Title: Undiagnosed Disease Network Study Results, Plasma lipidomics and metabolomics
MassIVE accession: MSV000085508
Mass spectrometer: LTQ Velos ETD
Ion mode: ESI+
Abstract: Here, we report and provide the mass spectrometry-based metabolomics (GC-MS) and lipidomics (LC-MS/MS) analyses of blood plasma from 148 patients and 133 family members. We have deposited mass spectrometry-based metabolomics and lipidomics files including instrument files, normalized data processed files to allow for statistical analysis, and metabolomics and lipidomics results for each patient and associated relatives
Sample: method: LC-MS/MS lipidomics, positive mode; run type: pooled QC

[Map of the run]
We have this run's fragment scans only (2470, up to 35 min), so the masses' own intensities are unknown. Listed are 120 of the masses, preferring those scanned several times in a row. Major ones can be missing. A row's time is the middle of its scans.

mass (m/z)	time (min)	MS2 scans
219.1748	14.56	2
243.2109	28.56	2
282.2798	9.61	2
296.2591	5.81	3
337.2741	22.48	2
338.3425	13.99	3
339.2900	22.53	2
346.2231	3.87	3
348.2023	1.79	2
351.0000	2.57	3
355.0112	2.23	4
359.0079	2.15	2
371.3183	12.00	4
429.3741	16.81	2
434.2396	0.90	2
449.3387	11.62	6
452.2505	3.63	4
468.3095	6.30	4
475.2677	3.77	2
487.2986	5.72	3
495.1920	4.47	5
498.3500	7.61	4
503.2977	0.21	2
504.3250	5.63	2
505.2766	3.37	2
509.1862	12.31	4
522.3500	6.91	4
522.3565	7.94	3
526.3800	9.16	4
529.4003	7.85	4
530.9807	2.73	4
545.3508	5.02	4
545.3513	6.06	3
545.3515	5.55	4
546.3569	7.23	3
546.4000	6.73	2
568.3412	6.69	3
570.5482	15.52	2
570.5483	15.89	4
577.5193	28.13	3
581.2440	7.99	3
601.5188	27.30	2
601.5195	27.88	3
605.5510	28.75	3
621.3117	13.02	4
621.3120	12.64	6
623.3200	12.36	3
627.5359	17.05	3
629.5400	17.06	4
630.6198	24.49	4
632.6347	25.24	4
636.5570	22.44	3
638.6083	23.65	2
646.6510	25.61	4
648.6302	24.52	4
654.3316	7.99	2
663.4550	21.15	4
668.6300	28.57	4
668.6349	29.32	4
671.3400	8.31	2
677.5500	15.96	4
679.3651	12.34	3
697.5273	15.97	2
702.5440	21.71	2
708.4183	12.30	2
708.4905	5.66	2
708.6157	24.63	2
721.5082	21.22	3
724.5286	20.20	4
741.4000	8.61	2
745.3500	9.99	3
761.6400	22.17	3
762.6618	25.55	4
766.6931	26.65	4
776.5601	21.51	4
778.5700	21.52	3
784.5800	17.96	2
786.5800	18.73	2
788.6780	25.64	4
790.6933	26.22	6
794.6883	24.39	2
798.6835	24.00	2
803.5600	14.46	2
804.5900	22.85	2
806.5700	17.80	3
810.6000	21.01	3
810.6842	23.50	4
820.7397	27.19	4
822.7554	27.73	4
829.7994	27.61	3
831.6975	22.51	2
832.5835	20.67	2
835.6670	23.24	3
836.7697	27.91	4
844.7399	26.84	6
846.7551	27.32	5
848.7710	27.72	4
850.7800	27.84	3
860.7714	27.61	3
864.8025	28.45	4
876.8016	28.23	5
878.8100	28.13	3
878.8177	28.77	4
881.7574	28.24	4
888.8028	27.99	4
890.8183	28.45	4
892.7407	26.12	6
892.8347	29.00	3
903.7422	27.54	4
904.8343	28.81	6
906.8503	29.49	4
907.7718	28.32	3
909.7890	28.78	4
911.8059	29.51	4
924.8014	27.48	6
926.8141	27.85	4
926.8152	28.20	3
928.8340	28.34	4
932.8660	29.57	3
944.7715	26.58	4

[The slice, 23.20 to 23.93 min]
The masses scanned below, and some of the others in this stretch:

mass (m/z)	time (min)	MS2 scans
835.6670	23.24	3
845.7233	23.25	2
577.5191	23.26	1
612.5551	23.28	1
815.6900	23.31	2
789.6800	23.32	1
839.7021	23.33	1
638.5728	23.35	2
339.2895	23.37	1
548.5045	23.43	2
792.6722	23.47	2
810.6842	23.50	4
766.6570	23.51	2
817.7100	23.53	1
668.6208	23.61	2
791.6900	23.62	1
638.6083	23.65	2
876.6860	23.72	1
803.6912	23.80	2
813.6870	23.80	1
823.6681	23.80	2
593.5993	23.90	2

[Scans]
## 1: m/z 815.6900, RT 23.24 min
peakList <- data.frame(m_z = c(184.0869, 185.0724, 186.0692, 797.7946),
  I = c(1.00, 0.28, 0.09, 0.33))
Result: A weak lead: SM 42:2;O2, C47H93N2O6P, [M+H]+. The selected precursor is its M+2 isotope peak. Estimated probability 0.58.

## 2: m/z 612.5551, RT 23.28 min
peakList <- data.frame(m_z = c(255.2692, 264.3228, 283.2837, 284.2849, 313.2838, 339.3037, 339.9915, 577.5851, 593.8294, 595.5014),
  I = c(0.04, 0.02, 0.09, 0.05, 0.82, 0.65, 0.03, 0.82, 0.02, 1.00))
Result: Tentative composition C37H74NO5+. Some main peaks are unassigned, so the spectrum may be mixed.

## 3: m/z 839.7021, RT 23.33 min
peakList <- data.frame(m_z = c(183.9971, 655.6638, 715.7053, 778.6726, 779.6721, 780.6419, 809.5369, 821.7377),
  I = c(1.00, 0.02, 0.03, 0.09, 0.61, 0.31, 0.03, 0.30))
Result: Tentative composition C49H96N2O6P+. This scan alone may not settle the call. Some main peaks are unassigned, so the spectrum may be mixed.

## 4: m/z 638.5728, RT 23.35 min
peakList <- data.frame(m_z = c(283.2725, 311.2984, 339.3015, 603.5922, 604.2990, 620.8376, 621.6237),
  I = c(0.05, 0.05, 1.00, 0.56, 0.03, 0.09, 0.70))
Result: The ion is C39H76NO5+. This scan alone may not settle the call. Some main peaks are unassigned, so the spectrum may be mixed.

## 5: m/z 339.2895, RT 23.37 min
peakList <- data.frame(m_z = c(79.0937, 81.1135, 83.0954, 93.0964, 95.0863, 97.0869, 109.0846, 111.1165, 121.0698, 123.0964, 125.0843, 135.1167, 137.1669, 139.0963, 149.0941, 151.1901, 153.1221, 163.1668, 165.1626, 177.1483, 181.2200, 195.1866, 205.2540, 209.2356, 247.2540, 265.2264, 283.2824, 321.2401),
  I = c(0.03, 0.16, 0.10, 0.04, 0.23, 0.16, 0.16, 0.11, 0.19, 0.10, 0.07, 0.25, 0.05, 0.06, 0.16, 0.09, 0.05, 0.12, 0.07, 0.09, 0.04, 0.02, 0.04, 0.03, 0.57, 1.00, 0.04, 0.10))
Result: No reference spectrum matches. No formula scored well. Small ions: 135.1167 C10H15+, 111.1165 C8H15+, 95.0863 C7H11+.

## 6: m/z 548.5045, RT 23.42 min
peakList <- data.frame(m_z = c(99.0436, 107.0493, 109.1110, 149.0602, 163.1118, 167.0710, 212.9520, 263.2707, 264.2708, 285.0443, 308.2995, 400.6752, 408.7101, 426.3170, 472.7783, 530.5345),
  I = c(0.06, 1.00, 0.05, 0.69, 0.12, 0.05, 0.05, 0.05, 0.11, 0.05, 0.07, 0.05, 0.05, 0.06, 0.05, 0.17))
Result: Likely Irganox 1076, CCCCCCCCCCCCCCCCCCOC(=O)CCc1cc(C(C)(C)C)c(O)c(C(C)(C)C)c1 or a close isomer (C35H62O3, [M+NH4]+). This scan alone may not settle the call. Estimated probability 0.78.
Annotated peaks:
- 99.0436 C5H7O2+
- 107.0493 C7H7O+
- 149.0602 C9H9O2+
- 163.1118 C11H15O+
- 167.0710 C9H11O3+

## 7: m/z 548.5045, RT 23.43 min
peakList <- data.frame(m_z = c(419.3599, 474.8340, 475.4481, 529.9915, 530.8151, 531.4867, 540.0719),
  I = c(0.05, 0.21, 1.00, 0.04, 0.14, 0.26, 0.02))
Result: The ion is C35H66NO3+. This scan alone may not settle the call.

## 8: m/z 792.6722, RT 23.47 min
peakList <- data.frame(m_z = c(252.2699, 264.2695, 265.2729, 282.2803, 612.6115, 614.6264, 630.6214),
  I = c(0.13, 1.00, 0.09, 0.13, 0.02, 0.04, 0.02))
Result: Likely the lipid HexCer 42:2;O2 (C48H91NO8, [M+H-H2O]+). Estimated probability 0.82.
Annotated peaks:
- 252.2699 C17H34N+
- 264.2695 C18H34N+
- 282.2803 C18H36NO+
- 614.6264 C42H80NO+

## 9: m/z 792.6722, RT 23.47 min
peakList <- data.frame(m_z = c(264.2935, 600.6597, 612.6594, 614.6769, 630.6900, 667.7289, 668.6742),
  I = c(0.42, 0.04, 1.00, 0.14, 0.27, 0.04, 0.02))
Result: Likely the lipid HexCer 42:2;O2 (C48H91NO8, [M+H-H2O]+). This scan alone may not settle the call. Estimated probability 0.75.
Annotated peaks:
- 630.6900 C44H88N+

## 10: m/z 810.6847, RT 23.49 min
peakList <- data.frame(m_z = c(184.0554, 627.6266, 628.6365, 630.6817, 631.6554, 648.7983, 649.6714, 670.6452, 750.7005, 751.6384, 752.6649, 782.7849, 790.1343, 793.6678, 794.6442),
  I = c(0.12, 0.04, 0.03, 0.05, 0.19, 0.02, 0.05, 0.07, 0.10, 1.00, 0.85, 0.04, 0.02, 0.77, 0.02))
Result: Tentative composition C48H92NO8+. This scan alone may not settle the call.

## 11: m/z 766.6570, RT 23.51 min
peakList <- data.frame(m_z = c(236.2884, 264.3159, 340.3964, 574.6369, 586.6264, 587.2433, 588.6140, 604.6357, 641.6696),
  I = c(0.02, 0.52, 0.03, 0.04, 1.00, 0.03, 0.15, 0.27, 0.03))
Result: The ion is C46H88NO7+. This scan alone may not settle the call.

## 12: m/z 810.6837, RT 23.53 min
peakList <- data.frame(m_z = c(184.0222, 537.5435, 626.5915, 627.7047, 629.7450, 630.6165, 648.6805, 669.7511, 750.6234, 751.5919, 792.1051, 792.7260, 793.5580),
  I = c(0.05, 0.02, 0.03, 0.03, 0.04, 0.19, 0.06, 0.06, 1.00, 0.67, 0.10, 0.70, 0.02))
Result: C48H92NO8+; most likely C48H93NO9 as [M+H-H2O]+. No structure assigned.

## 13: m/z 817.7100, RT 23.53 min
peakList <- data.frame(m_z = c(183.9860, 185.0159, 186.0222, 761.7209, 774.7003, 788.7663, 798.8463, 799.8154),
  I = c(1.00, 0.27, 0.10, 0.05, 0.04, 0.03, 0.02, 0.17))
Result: Tentative composition C47H96N2O6P+. The selected precursor is its M+2 isotope peak.

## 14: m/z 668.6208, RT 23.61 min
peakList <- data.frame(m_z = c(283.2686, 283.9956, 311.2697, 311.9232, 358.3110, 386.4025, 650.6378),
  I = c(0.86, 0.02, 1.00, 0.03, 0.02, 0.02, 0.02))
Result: Tentative composition C41H82NO5+. This scan alone may not settle the call. Some main peaks are unassigned, so the spectrum may be mixed.

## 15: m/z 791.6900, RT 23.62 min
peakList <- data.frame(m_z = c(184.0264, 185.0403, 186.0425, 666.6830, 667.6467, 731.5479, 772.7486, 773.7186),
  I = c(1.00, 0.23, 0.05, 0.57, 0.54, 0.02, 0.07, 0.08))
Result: Tentative composition C45H94N2O6P+. The selected precursor is its M+2 isotope peak.

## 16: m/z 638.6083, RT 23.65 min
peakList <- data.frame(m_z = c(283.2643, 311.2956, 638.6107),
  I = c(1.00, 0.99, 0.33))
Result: Tentative composition C40H80NO4+. Estimated probability 0.84.
Annotated peaks:
- 283.2643 C18H35O2+
- 311.2956 C20H39O2+
- 638.6107 C40H80NO4+ precursor

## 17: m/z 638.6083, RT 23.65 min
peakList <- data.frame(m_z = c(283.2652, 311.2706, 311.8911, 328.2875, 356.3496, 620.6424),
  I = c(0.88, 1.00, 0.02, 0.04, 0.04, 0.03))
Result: Tentative composition C40H80NO4+.

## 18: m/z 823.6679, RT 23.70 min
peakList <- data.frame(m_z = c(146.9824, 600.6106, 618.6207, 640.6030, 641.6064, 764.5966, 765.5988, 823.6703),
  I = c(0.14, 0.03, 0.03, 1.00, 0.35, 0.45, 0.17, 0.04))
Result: C46H93N2NaO6P+; most likely C46H93N2O6P as [M+Na]+. No structure assigned. Estimated probability 0.90.
Annotated peaks:
- 146.9824 C2H5NaO4P+
- 764.5966 C43H84NNaO6P+ loss of C3H9N
- 823.6703 C46H93N2NaO6P+ precursor

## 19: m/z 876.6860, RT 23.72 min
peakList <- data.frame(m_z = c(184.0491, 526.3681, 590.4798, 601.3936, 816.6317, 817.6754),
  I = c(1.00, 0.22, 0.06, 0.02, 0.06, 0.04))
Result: C52H95NO7P+; most likely C52H94NO7P as [M+H]+. No structure assigned. This scan alone may not settle the call. Estimated probability 0.75.
Annotated peaks:
- 526.3681 C29H53NO5P+
- 816.6317 C49H87NO6P+ loss of C3H8O

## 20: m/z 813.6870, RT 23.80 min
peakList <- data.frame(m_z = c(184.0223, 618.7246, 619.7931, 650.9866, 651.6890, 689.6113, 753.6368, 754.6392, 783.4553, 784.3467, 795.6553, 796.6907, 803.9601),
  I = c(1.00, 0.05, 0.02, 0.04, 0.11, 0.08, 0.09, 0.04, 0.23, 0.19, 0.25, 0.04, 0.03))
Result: Tentative composition C47H94N2O6P+. This scan alone may not settle the call.

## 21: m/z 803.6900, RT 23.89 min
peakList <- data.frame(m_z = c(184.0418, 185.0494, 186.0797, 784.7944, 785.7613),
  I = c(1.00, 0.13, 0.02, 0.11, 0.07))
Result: Tentative composition C46H94N2O6P+. The selected precursor is its M+2 isotope peak.

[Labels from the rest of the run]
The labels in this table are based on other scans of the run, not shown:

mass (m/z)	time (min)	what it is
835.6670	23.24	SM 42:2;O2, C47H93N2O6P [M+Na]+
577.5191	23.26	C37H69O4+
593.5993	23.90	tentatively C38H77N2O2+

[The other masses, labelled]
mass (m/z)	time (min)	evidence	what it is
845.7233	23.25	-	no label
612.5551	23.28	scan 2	tentatively C37H74NO5+ (the spectrum may be mixed)
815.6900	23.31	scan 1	perhaps an isotope peak of C47H94N2O6P+
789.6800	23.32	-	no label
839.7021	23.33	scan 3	tentatively C49H96N2O6P+ (the spectrum may be mixed)
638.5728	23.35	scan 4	probably C39H76NO5+ (the spectrum may be mixed)
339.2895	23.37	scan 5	no label
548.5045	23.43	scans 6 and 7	likely Irganox 1076 or an isomer, C35H62O3 [M+NH4]+, usually a lab contaminant
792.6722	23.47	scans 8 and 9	likely HexCer 42:2;O2, C48H91NO8 [M+H-H2O]+
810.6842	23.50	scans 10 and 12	probably C48H93NO9 [M+H-H2O]+
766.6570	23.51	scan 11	probably C46H88NO7+
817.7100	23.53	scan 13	perhaps an isotope peak of C47H96N2O6P+
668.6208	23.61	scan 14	tentatively C41H82NO5+ (the spectrum may be mixed)
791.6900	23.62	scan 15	perhaps an isotope peak of C45H94N2O6P+
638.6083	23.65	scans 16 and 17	tentatively C40H80NO4+
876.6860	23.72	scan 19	probably C52H94NO7P [M+H]+
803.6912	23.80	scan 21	perhaps an isotope peak of C46H94N2O6P+
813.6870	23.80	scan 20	tentatively C47H94N2O6P+
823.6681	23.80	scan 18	probably C46H93N2O6P [M+Na]+